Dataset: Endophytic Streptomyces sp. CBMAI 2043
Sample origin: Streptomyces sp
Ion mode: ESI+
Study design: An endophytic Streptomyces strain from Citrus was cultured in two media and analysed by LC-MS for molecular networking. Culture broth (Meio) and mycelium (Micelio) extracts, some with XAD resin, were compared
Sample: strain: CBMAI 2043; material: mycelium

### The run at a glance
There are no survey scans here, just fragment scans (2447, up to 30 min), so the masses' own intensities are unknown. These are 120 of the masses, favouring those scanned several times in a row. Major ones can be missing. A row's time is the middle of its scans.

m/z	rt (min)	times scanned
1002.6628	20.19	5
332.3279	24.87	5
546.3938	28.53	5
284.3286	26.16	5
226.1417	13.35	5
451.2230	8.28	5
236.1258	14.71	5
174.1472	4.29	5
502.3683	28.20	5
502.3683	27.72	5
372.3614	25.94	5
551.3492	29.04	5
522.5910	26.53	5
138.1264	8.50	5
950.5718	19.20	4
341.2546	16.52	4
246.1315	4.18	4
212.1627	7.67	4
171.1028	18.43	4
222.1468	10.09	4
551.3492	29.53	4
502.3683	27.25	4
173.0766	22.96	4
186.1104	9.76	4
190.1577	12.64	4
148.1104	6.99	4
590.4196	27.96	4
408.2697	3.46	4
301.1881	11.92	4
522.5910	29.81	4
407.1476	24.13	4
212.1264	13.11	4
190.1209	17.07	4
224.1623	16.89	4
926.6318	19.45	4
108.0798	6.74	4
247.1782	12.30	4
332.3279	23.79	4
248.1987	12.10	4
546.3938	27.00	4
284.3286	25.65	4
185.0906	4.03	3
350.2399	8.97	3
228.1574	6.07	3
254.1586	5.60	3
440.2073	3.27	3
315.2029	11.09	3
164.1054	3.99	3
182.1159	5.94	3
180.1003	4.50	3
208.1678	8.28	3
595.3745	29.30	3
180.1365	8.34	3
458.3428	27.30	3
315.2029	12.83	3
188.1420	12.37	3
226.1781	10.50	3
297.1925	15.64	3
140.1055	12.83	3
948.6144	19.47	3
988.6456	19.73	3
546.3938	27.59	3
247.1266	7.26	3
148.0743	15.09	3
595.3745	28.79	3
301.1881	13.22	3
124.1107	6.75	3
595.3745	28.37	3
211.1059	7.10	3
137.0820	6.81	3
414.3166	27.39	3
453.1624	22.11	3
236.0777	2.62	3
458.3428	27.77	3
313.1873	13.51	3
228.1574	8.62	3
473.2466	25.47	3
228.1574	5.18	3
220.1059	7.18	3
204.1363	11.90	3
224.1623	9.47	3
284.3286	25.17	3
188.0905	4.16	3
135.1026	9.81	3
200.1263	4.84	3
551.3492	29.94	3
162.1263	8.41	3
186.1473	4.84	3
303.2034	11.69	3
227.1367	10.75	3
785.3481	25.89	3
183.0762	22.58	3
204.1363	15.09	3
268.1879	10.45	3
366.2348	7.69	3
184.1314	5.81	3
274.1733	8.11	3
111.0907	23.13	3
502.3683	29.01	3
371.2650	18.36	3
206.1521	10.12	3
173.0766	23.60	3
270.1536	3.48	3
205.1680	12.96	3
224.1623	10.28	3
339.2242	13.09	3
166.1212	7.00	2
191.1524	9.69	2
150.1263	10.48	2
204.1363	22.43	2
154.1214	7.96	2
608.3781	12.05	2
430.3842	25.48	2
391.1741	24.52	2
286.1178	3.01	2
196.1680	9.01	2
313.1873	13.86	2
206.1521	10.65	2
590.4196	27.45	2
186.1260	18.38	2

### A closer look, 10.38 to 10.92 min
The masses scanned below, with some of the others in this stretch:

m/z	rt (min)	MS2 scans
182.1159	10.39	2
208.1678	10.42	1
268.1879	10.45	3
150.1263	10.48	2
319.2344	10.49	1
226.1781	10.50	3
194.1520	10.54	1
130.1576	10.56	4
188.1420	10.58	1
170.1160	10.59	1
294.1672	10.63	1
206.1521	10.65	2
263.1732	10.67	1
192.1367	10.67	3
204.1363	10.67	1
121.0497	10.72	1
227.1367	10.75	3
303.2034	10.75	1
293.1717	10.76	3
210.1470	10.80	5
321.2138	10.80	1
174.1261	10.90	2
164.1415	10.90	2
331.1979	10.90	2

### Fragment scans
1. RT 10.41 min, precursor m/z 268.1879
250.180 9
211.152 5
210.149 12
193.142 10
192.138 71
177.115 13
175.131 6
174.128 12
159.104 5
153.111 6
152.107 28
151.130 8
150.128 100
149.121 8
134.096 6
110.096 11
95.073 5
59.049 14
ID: Ion C15H26NO3+, likely [M+H]+ of C15H25NO3; structure open. (p = 0.73).
Annotated peaks:
  250.180 C15H24NO2+ (H2O lost)
  210.149 C12H20NO2+ (C3H6O lost)
  192.138 C12H18NO+ (C3H8O2 lost)
  174.128 C12H16N+
  152.107 C9H14NO+ (C6H12O2 lost)
  150.128 C10H16N+ (C5H10O3 lost)
  134.096 C9H12N+ (C6H14O3 lost)
  110.096 C7H12N+ (C8H14O3 lost)
  59.049 C3H7O+

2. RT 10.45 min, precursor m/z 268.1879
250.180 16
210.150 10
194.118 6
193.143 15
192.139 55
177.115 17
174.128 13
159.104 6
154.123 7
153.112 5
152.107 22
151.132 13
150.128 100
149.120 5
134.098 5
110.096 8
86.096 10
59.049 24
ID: Ion C15H26NO3+, likely [M+H]+ of C15H25NO3; structure open. (p = 0.72).
Annotated peaks:
  250.180 C15H24NO2+ (H2O lost)
  210.150 C12H20NO2+ (C3H6O lost)
  194.118 C11H16NO2+ (C4H10O lost)
  192.139 C12H18NO+ (C3H8O2 lost)
  174.128 C12H16N+
  154.123 C9H16NO+ (C6H10O2 lost)
  152.107 C9H14NO+ (C6H12O2 lost)
  150.128 C10H16N+ (C5H10O3 lost)
  110.096 C7H12N+ (C8H14O3 lost)
  86.096 C5H12N+ (C10H14O3 lost)
  59.049 C3H7O+

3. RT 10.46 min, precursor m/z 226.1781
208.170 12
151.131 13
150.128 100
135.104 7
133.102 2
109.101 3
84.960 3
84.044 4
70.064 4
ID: Ion C13H24NO2+, likely [M+H]+ of C13H23NO2; structure open. (p = 0.91).
Annotated peaks:
  208.170 C13H22NO+ (H2O lost)
  150.128 C10H16N+ (C3H8O2 lost)
  84.044 C4H6NO+ (C9H18O lost)

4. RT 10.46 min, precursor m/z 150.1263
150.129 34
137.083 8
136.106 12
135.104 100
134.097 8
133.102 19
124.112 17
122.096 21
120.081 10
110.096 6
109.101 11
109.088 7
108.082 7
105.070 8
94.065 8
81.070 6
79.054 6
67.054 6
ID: Composition C10H16N+; not identified further. Possibly formed in the source. (p = 0.96).
Annotated peaks:
  150.129 C10H16N+ precursor
  135.104 C9H13N+•
  134.097 C9H12N+ (CH4 lost)
  133.102 C10H13+ (NH3 lost)
  124.112 C8H14N+ (C2H2 lost)
  122.096 C8H12N+ (C2H4 lost)
  120.081 C8H10N+ (C2H6 lost)
  110.096 C7H12N+ (C3H4 lost)
  109.101 C8H13+ (C2H3N lost)
  105.070 C8H9+ (C2H7N lost)
  94.065 C6H8N+ (C4H8 lost)
  81.070 C6H9+ (C4H7N lost)
  79.054 C6H7+ (C4H9N lost)
  67.054 C5H7+ (C5H9N lost)

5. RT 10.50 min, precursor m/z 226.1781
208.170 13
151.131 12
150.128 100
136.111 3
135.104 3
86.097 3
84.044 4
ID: Ion C13H24NO2+, likely [M+H]+ of C13H23NO2; structure open. (p = 0.91).
Annotated peaks:
  208.170 C13H22NO+ (H2O lost)
  150.128 C10H16N+ (C3H8O2 lost)
  84.044 C4H6NO+ (C9H18O lost)

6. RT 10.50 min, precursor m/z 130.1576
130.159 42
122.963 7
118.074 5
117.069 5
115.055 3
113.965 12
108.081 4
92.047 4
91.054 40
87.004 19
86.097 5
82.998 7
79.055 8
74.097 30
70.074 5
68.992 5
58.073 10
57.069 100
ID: Tentative composition C8H20N+. (p = 0.59).
Annotated peaks:
  130.159 C8H20N+ precursor
  86.097 C5H12N+ (C3H8 lost)
  74.097 C4H12N+ (C4H8 lost)
  57.069 C4H9+ (C4H11N lost)

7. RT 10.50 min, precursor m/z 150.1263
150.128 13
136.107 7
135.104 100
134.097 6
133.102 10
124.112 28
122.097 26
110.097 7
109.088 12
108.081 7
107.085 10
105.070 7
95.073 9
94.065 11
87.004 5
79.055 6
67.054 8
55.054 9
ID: Composition C10H16N+; not identified further. Possibly formed in the source. (p = 0.95).
Annotated peaks:
  150.128 C10H16N+ precursor
  135.104 C9H13N+•
  134.097 C9H12N+ (CH4 lost)
  133.102 C10H13+ (NH3 lost)
  124.112 C8H14N+ (C2H2 lost)
  122.097 C8H12N+ (C2H4 lost)
  110.097 C7H12N+ (C3H4 lost)
  108.081 C7H10N+ (C3H6 lost)
  107.085 C8H11+ (C2H5N lost)
  105.070 C8H9+ (C2H7N lost)
  94.065 C6H8N+ (C4H8 lost)
  79.055 C6H7+ (C4H9N lost)
  67.054 C5H7+ (C5H9N lost)
  55.054 C4H7+ (C6H9N lost)

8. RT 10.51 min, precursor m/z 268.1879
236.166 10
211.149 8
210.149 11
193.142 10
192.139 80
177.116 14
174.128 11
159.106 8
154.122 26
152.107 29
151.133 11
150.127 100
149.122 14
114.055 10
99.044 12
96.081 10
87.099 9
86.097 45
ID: Tentative composition C15H26NO3+. (p = 0.80).
Annotated peaks:
  236.166 C14H22NO2+ (CH4O lost)
  210.149 C12H20NO2+ (C3H6O lost)
  192.139 C12H18NO+ (C3H8O2 lost)
  174.128 C12H16N+
  154.122 C9H16NO+ (C6H10O2 lost)
  152.107 C9H14NO+ (C6H12O2 lost)
  150.127 C10H16N+ (C5H10O3 lost)
  114.055 C5H8NO2+ (C10H18O lost)
  99.044 C5H7O2+ (C10H19NO lost)
  96.081 C6H10N+ (C9H16O3 lost)
  86.097 C5H12N+ (C10H14O3 lost)

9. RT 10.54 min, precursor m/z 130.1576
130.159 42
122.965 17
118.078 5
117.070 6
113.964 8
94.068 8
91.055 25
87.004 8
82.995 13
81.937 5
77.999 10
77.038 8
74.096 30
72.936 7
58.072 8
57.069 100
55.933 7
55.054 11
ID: Tentative composition C8H20N+. (p = 0.59).
Annotated peaks:
  130.159 C8H20N+ precursor
  74.096 C4H12N+ (C4H8 lost)
  57.069 C4H9+ (C4H11N lost)
  55.054 C4H7+

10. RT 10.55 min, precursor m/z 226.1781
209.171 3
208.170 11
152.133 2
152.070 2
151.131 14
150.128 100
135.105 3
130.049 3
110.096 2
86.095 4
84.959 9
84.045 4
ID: Composition C13H24NO2+; not identified further. This scan alone may not settle the call. (p = 0.98).
Annotated peaks:
  208.170 C13H22NO+ (H2O lost)
  150.128 C10H16N+ (C3H8O2 lost)
  84.045 C4H6NO+ (C9H18O lost)

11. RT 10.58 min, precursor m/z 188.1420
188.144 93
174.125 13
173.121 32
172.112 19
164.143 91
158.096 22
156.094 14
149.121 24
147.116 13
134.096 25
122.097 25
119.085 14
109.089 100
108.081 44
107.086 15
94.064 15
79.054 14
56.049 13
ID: Tentative composition C13H18N+. (p = 0.80).
Annotated peaks:
  188.144 C13H18N+ precursor
  173.121 C12H15N+•
  172.112 C12H14N+ (CH4 lost)
  158.096 C11H12N+ (C2H6 lost)
  156.094 C12H12+•
  149.121 C10H15N+•
  134.096 C9H12N+ (C4H6 lost)
  122.097 C8H12N+ (C5H6 lost)
  119.085 C9H11+ (C4H7N lost)
  108.081 C7H10N+ (C6H8 lost)
  107.086 C8H11+ (C5H7N lost)
  94.064 C6H8N+ (C7H10 lost)
  79.054 C6H7+ (C7H11N lost)
  56.049 C3H6N+ (C10H12 lost)

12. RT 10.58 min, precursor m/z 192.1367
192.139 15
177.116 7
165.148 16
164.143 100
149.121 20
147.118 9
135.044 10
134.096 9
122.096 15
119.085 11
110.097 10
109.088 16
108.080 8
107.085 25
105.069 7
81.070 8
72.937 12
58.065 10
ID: Ion C12H18NO+, likely [M+H]+ of C12H17NO; structure open. (p = 0.84).
Annotated peaks:
  192.139 C12H18NO+ precursor
  164.143 C11H18N+ (CO lost)
  149.121 C10H15N+•
  134.096 C9H12N+ (C3H6O lost)
  122.096 C8H12N+ (C4H6O lost)
  119.085 C9H11+ (C3H7NO lost)
  110.097 C7H12N+ (C5H6O lost)
  108.080 C7H10N+ (C5H8O lost)
  107.085 C8H11+ (C4H7NO lost)
  105.069 C8H9+ (C4H9NO lost)
  81.070 C6H9+ (C6H9NO lost)
  58.065 C3H8N+ (C9H10O lost)

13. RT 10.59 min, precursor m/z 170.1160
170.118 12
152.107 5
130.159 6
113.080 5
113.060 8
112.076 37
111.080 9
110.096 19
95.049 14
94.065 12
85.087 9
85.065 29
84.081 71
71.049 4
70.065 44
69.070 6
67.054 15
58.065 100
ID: Composition C9H16NO2+; not identified further. (p = 1.00).
Annotated peaks:
  170.118 C9H16NO2+ precursor
  152.107 C9H14NO+ (H2O lost)
  113.060 C6H9O2+ (C3H7N lost)
  112.076 C6H10NO+ (C3H6O lost)
  111.080 C7H11O+ (C2H5NO lost)
  110.096 C7H12N+ (C2H4O2 lost)
  95.049 C6H7O+ (C3H9NO lost)
  94.065 C6H8N+ (C3H8O2 lost)
  85.065 C5H9O+ (C4H7NO lost)
  84.081 C5H10N+ (C4H6O2 lost)
  71.049 C4H7O+ (C5H9NO lost)
  70.065 C4H8N+ (C5H8O2 lost)
  69.070 C5H9+ (C4H7NO2 lost)
  67.054 C5H7+ (C4H9NO2 lost)
  58.065 C3H8N+ (C6H8O2 lost)

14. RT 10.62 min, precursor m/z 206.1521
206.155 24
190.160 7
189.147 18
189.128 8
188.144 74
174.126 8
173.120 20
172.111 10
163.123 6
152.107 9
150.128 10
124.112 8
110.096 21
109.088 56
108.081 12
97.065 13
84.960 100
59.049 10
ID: Ion C13H20NO+, likely [M+H]+ of C13H19NO; structure open. (p = 0.97).
Annotated peaks:
  206.155 C13H20NO+ precursor
  189.128 C13H17O+ (NH3 lost)
  188.144 C13H18N+ (H2O lost)
  173.120 C12H15N+•
  172.111 C12H14N+
  152.107 C9H14NO+ (C4H6 lost)
  150.128 C10H16N+ (C3H4O lost)
  124.112 C8H14N+ (C5H6O lost)
  110.096 C7H12N+ (C6H8O lost)
  108.081 C7H10N+ (C6H10O lost)
  97.065 C6H9O+ (C7H11N lost)
  59.049 C3H7O+ (C10H13N lost)

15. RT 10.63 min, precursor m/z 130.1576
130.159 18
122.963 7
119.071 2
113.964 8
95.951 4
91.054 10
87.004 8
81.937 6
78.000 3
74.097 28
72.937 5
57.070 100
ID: Tentative composition C8H20N+. (p = 0.59).
Annotated peaks:
  130.159 C8H20N+ precursor
  74.097 C4H12N+ (C4H8 lost)
  57.070 C4H9+ (C4H11N lost)

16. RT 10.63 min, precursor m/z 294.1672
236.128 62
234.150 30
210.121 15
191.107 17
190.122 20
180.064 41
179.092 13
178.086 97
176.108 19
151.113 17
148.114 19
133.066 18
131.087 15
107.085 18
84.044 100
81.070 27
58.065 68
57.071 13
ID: Tentative composition C16H24NO4+. (p = 0.84).
Annotated peaks:
  236.128 C13H18NO3+ (C3H6O lost)
  191.107 C12H15O2+ (C4H9NO2 lost)
  190.122 C12H16NO+ (C4H8O3 lost)
  178.086 C10H12NO2+ (C6H12O2 lost)
  151.113 C10H15O+ (C6H9NO3 lost)
  133.066 C9H9O+ (C7H15NO3 lost)
  107.085 C8H11+ (C8H13NO4 lost)
  84.044 C4H6NO+
  81.070 C6H9+
  58.065 C3H8N+

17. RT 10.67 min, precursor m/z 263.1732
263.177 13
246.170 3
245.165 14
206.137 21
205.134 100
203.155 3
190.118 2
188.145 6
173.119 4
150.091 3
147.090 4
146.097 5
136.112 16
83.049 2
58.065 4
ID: Composition C15H23N2O2+; not identified further. (p = 0.99).
Annotated peaks:
  263.177 C15H23N2O2+ precursor
  245.165 C15H21N2O+ (H2O lost)
  205.134 C12H17N2O+ (C3H6O lost)
  146.097 C10H12N+ (C5H11NO2 lost)
  136.112 C9H14N+ (C6H9NO2 lost)

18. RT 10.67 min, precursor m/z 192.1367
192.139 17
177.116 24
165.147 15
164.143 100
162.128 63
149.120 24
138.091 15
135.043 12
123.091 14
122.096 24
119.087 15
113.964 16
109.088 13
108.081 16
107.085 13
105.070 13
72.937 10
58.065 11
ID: Ion C12H18NO+, likely [M+H]+ of C12H17NO; structure open. (p = 0.82).
Annotated peaks:
  192.139 C12H18NO+ precursor
  177.116 C11H15NO+•
  164.143 C11H18N+ (CO lost)
  162.128 C11H16N+ (CH2O lost)
  149.120 C10H15N+•
  138.091 C8H12NO+ (C4H6 lost)
  122.096 C8H12N+ (C4H6O lost)
  108.081 C7H10N+ (C5H8O lost)
  107.085 C8H11+ (C4H7NO lost)
  105.070 C8H9+ (C4H9NO lost)
  58.065 C3H8N+ (C9H10O lost)

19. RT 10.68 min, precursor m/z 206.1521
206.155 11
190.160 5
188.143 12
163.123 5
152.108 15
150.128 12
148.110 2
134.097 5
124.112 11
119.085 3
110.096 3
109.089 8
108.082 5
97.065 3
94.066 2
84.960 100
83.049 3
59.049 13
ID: Ion C13H20NO+, likely [M+H]+ of C13H19NO; structure open. Some main peaks are unassigned, so the spectrum may be mixed.

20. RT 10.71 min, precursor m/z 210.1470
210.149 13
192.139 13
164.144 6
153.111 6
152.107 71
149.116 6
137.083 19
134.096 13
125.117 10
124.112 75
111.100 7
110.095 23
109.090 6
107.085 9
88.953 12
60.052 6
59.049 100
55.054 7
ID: Composition C12H20NO2+; not identified further. (p = 0.99).
Annotated peaks:
  210.149 C12H20NO2+ precursor
  192.139 C12H18NO+ (H2O lost)
  164.144 C11H18N+ (CH2O2 lost)
  152.107 C9H14NO+ (C3H6O lost)
  137.083 C8H11NO+•
  134.096 C9H12N+ (C3H8O2 lost)
  124.112 C8H14N+ (C4H6O2 lost)
  107.085 C8H11+ (C4H9NO2 lost)
  59.049 C3H7O+ (C9H13NO lost)
  55.054 C4H7+ (C8H13NO2 lost)

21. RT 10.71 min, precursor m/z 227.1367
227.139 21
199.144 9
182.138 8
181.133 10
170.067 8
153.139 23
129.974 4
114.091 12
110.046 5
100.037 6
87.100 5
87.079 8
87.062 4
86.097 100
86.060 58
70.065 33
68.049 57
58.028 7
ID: Ion C11H19N2O3+, likely [M+H]+ of C11H18N2O3; structure open. (p = 0.96).
Structure candidates for C11H18N2O3 [M+H]+, most likely first:
  CC(C)CC1NC(=O)C2C(O)CCN2C1=O (0.29)
  CC(C)CC1N=C(O)C2CCC(O)N2C1=O (0.15)
  cyclo(L-Leu-L-4-Hyp), CC(C)CC1NC(=O)C2CC(O)CN2C1=O (0.14)
  CCC(C)C1NC(=O)C2C(O)CCN2C1=O (0.05)
  cyclo(2-Hydroxy-Pro-Leu), CC(C)CC1NC(=O)C2(O)CCCN2C1=O (0.05)
  other (0.32)
Annotated peaks:
  227.139 C11H19N2O3+ precursor
  199.144 C10H19N2O2+ (CO lost)
  181.133 C10H17N2O+ (CH2O2 lost)
  153.139 C9H17N2+ (C2H2O3 lost)
  114.091 C6H12NO+ (C5H7NO2 lost)
  86.097 C5H12N+ (C6H7NO3 lost)
  86.060 C4H8NO+ (C7H11NO2 lost)
  70.065 C4H8N+ (C7H11NO3 lost)
  68.049 C4H6N+ (C7H13NO3 lost)

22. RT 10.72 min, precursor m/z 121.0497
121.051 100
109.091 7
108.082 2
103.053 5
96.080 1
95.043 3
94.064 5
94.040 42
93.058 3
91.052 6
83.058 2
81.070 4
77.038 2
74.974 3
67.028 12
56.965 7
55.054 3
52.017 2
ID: [M+H]+ of C5H4N4; best candidate, uncertain: Purine, c1ncc2nc[nH]c2n1. This scan alone may not settle the call. (p = 0.66).
Structure candidates for C5H4N4 [M+H]+, most likely first:
  Purine, c1ncc2nc[nH]c2n1 (0.66)
  2,4,7,8-tetrazabicyclo[4.2.1]nona-1(8),2,4,6(9)-tetraene, C1=NC=Nc2cc1[nH]n2 (0.03)
  other (0.31)
Annotated peaks:
  121.051 C5H5N4+ precursor
  94.040 C4H4N3+ (HCN lost)
  67.028 C3H3N2+ (C2H2N2 lost)

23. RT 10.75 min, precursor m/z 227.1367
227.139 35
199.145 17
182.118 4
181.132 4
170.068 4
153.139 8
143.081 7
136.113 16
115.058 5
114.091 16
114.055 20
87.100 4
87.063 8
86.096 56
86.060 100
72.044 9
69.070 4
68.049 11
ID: Putatively cyclo(L-Leu-L-4-Hyp) (C11H18N2O3, [M+H]+): CC(C)CC1NC(=O)C2CC(O)CN2C1=O Regioisomers cannot be ruled out by MS2.
Annotated peaks:
  227.139 C11H19N2O3+ precursor
  199.145 C10H19N2O2+ (CO lost)
  182.118 C10H16NO2+ (CH3NO lost)
  153.139 C9H17N2+ (C2H2O3 lost)
  143.081 C6H11N2O2+ (C5H8O lost)
  136.113 C9H14N+ (C2H5NO3 lost)
  114.091 C6H12NO+ (C5H7NO2 lost)
  114.055 C5H8NO2+ (C6H11NO lost)
  86.096 C5H12N+ (C6H7NO3 lost)
  86.060 C4H8NO+ (C7H11NO2 lost)
  72.044 C3H6NO+ (C8H13NO2 lost)
  68.049 C4H6N+ (C7H13NO3 lost)

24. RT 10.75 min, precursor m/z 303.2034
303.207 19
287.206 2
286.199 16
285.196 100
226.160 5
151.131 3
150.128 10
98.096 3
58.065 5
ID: Composition C18H27N2O2+; not identified further. (p = 0.97).
Annotated peaks:
  303.207 C18H27N2O2+ precursor
  285.196 C18H25N2O+ (H2O lost)
  226.160 C16H20N+ (C2H7NO2 lost)
  150.128 C10H16N+ (C8H11NO2 lost)
  58.065 C3H8N+

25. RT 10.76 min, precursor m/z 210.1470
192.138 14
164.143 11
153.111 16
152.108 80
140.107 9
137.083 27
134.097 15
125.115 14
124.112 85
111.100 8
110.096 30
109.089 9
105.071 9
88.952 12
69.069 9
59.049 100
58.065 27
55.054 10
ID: Composition C12H20NO2+; not identified further. (p = 0.99).
Annotated peaks:
  192.138 C12H18NO+ (H2O lost)
  164.143 C11H18N+ (CH2O2 lost)
  152.108 C9H14NO+ (C3H6O lost)
  140.107 C8H14NO+ (C4H6O lost)
  137.083 C8H11NO+•
  134.097 C9H12N+ (C3H8O2 lost)
  124.112 C8H14N+ (C4H6O2 lost)
  110.096 C7H12N+ (C5H8O2 lost)
  105.071 C8H9+ (C4H11NO2 lost)
  69.069 C5H9+ (C7H11NO2 lost)
  59.049 C3H7O+ (C9H13NO lost)
  58.065 C3H8N+ (C9H12O2 lost)
  55.054 C4H7+ (C8H13NO2 lost)

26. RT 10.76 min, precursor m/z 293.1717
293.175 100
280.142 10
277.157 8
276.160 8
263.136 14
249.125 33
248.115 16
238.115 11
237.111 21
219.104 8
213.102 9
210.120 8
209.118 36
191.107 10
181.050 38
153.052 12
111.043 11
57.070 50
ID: Composition C17H25O4+; not identified further.

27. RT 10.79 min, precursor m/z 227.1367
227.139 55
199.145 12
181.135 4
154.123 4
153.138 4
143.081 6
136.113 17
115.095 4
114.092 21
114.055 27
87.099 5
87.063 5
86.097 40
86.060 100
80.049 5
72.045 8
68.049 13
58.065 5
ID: Neutral formula C11H18N2O3 ([M+H]+); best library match cyclo(L-Leu-L-4-Hyp), SMILES C(C(C)C)C1NC(=O)C2CC(O)CN2C1=O. Stereochemistry is not determined.
Annotated peaks:
  227.139 C11H19N2O3+ precursor
  199.145 C10H19N2O2+ (CO lost)
  154.123 C9H16NO+ (C2H3NO2 lost)
  153.138 C9H17N2+ (C2H2O3 lost)
  143.081 C6H11N2O2+ (C5H8O lost)
  136.113 C9H14N+ (C2H5NO3 lost)
  114.092 C6H12NO+ (C5H7NO2 lost)
  114.055 C5H8NO2+ (C6H11NO lost)
  86.097 C5H12N+ (C6H7NO3 lost)
  86.060 C4H8NO+ (C7H11NO2 lost)
  80.049 C5H6N+ (C6H13NO3 lost)
  72.045 C3H6NO+ (C8H13NO2 lost)
  68.049 C4H6N+ (C7H13NO3 lost)
  58.065 C3H8N+ (C8H11NO3 lost)

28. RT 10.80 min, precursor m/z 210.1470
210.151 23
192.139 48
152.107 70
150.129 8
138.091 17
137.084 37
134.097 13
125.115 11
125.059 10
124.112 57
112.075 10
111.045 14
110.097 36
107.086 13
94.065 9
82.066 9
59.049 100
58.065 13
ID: Ion C12H20NO2+, likely [M+H]+ of C12H19NO2; structure open. This scan alone may not settle the call. (p = 0.90).
Annotated peaks:
  210.151 C12H20NO2+ precursor
  192.139 C12H18NO+ (H2O lost)
  152.107 C9H14NO+ (C3H6O lost)
  150.129 C10H16N+ (C2H4O2 lost)
  138.091 C8H12NO+ (C4H8O lost)
  137.084 C8H11NO+•
  134.097 C9H12N+ (C3H8O2 lost)
  125.059 C7H9O2+ (C5H11N lost)
  124.112 C8H14N+ (C4H6O2 lost)
  112.075 C6H10NO+ (C6H10O lost)
  111.045 C6H7O2+ (C6H13N lost)
  110.097 C7H12N+ (C5H8O2 lost)
  107.086 C8H11+ (C4H9NO2 lost)
  94.065 C6H8N+ (C6H12O2 lost)
  82.066 C5H8N+ (C7H12O2 lost)
  59.049 C3H7O+ (C9H13NO lost)
  58.065 C3H8N+ (C9H12O2 lost)

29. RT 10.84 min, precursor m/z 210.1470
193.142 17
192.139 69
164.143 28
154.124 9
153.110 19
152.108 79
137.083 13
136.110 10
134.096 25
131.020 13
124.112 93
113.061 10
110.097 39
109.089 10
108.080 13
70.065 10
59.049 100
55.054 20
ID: Ion C12H20NO2+, likely [M+H]+ of C12H19NO2; structure open. (p = 0.92).
Annotated peaks:
  192.139 C12H18NO+ (H2O lost)
  164.143 C11H18N+ (CH2O2 lost)
  152.108 C9H14NO+ (C3H6O lost)
  137.083 C8H11NO+•
  134.096 C9H12N+ (C3H8O2 lost)
  124.112 C8H14N+ (C4H6O2 lost)
  110.097 C7H12N+ (C5H8O2 lost)
  70.065 C4H8N+ (C8H12O2 lost)
  59.049 C3H7O+ (C9H13NO lost)
  55.054 C4H7+ (C8H13NO2 lost)

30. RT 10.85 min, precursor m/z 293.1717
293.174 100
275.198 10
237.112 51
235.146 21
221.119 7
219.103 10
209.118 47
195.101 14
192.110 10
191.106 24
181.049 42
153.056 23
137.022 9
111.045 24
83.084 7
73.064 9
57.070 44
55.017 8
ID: Composition C17H25O4+; not identified further. This scan alone may not settle the call. (p = 0.92).
Annotated peaks:
  293.174 C17H25O4+ precursor
  237.112 C13H17O4+ (C4H8 lost)
  219.103 C13H15O3+ (C4H10O lost)
  209.118 C12H17O3+ (C5H8O lost)
  195.101 C11H15O3+ (C6H10O lost)
  191.106 C12H15O2+ (C5H10O2 lost)
  181.049 C9H9O4+ (C8H16 lost)
  111.045 C6H7O2+ (C11H18O2 lost)
  73.064 C4H9O+
  57.070 C4H9+

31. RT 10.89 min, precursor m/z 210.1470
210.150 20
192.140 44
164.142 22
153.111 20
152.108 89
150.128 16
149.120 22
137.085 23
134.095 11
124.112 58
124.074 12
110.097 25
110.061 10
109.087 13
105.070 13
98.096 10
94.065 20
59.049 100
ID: Ion C12H20NO2+, likely [M+H]+ of C12H19NO2; structure open. (p = 0.72).
Annotated peaks:
  210.150 C12H20NO2+ precursor
  152.108 C9H14NO+ (C3H6O lost)
  150.128 C10H16N+ (C2H4O2 lost)
  149.120 C10H15N+•
  137.085 C8H11NO+•
  124.112 C8H14N+ (C4H6O2 lost)
  110.097 C7H12N+ (C5H8O2 lost)
  110.061 C6H8NO+ (C6H12O lost)
  105.070 C8H9+ (C4H11NO2 lost)
  98.096 C6H12N+ (C6H8O2 lost)
  94.065 C6H8N+ (C6H12O2 lost)
  59.049 C3H7O+ (C9H13NO lost)

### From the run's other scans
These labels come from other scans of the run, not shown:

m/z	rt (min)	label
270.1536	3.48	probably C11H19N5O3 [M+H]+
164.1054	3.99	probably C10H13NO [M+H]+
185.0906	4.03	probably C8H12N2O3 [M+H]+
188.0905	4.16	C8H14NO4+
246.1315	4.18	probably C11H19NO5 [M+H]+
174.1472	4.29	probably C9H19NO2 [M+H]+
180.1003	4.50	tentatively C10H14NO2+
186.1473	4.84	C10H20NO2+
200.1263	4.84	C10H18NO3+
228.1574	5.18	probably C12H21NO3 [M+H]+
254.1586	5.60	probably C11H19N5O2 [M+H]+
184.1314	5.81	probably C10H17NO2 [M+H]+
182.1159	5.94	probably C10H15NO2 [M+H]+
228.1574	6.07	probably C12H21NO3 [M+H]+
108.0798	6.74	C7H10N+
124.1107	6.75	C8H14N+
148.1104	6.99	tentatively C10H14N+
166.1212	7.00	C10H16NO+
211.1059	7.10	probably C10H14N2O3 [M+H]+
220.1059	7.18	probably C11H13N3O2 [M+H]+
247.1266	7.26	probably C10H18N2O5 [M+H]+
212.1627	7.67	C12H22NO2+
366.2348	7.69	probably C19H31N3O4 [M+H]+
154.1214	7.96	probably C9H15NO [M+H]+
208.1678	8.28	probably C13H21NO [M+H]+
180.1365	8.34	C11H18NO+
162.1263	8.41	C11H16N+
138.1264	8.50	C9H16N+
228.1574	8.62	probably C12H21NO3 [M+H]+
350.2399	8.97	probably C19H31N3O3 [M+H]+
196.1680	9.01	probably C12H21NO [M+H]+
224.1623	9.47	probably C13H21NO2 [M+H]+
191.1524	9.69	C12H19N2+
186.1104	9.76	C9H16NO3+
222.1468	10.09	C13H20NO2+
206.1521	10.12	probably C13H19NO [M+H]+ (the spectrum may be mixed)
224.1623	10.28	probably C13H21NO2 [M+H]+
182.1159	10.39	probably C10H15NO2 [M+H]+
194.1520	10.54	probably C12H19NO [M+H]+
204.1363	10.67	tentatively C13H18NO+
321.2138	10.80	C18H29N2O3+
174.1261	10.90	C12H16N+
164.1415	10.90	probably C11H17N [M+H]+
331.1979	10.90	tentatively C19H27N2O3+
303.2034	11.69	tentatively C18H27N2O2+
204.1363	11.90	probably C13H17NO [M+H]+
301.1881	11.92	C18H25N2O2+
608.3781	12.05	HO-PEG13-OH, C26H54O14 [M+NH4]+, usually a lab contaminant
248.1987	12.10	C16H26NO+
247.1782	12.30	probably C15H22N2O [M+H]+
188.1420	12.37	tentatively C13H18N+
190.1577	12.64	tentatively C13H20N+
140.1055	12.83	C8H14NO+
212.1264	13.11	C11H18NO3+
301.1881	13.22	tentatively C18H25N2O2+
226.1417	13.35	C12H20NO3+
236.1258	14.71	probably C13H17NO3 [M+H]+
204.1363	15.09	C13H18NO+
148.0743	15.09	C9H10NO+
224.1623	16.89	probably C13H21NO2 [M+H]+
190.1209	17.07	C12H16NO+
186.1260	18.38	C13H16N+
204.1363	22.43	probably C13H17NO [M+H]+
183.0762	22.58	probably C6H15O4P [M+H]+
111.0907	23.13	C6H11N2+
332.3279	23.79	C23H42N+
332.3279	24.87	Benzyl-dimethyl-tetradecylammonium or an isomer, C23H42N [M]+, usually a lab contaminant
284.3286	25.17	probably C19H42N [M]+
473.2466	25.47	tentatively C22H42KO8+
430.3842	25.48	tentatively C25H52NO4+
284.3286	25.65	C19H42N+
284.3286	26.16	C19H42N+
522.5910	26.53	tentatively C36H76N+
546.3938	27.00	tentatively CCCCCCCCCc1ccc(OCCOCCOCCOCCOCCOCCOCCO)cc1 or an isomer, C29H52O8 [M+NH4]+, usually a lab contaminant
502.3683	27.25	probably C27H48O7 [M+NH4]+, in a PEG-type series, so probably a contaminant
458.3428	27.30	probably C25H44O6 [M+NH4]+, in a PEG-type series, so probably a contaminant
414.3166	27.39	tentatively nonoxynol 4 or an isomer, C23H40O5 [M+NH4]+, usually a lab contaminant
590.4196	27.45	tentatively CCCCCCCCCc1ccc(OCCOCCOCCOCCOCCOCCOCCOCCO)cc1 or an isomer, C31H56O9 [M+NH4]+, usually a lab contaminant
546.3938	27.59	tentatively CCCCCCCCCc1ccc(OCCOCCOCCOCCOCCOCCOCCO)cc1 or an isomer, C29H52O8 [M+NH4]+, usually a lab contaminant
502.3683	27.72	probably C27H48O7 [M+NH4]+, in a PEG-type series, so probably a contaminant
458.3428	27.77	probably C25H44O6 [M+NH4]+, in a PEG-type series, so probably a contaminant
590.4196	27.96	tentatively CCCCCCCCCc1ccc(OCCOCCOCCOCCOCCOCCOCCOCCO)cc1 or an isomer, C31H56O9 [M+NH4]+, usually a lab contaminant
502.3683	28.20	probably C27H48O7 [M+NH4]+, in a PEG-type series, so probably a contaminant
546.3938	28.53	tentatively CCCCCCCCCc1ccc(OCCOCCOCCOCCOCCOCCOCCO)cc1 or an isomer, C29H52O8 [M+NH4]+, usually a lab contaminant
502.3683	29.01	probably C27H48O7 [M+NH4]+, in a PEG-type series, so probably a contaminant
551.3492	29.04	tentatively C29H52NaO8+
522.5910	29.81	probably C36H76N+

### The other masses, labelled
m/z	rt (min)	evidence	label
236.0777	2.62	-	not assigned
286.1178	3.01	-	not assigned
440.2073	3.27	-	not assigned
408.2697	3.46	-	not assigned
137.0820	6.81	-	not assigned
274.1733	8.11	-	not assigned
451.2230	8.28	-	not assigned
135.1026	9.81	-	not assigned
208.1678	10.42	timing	probably [M+H-H2O]+ of the molecule that gives 226.1781 (C13H23NO2)
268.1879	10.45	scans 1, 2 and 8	probably C15H25NO3 [M+H]+
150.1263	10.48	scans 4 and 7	probably C10H16N+
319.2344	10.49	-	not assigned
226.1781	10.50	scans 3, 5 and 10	probably C13H23NO2 [M+H]+
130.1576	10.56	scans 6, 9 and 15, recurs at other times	tentatively C8H20N+ (perhaps background, or a peak's tail)
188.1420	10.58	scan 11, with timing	probably [M+H-H2O]+ of the molecule that gives 206.1521 (C13H19NO)
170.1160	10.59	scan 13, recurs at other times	C9H16NO2+ (perhaps background, or a peak's tail)
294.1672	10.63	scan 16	tentatively C16H24NO4+
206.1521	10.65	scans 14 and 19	probably C13H19NO [M+H]+
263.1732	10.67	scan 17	C15H23N2O2+
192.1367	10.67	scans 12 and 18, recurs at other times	probably C12H17NO [M+H]+ (perhaps background, or a peak's tail)
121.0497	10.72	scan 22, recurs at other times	tentatively Purine, C5H4N4 [M+H]+ (perhaps background, or a peak's tail)
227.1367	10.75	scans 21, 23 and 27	putatively cyclo(L-Leu-L-4-Hyp) or an isomer, C11H18N2O3 [M+H]+
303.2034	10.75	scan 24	C18H27N2O2+
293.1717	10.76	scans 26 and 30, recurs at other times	probably C17H25O4+ (perhaps background, or a peak's tail)
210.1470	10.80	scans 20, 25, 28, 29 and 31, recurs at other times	probably C12H19NO2 [M+H]+ (perhaps background, or a peak's tail)
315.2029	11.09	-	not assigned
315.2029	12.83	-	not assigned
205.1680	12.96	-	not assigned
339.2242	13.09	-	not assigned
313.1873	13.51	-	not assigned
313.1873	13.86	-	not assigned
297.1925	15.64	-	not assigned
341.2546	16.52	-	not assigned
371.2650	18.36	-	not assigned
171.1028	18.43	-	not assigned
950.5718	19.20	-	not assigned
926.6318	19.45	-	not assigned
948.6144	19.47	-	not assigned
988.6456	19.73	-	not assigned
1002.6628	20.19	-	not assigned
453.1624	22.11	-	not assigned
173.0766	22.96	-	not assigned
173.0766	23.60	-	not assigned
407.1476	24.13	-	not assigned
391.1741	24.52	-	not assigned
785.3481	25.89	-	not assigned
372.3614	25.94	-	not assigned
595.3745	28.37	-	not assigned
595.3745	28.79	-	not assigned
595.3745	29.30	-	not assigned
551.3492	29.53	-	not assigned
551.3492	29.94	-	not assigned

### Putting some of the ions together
- At 10.50 min, 2 masses probably come from one molecule, C13H23NO2: 226.1781 [M+H]+ and 208.1678 [M+H-H2O]+.
- At 10.65 min, 2 masses probably come from one molecule, C13H19NO: 206.1521 [M+H]+ and 188.1420 [M+H-H2O]+.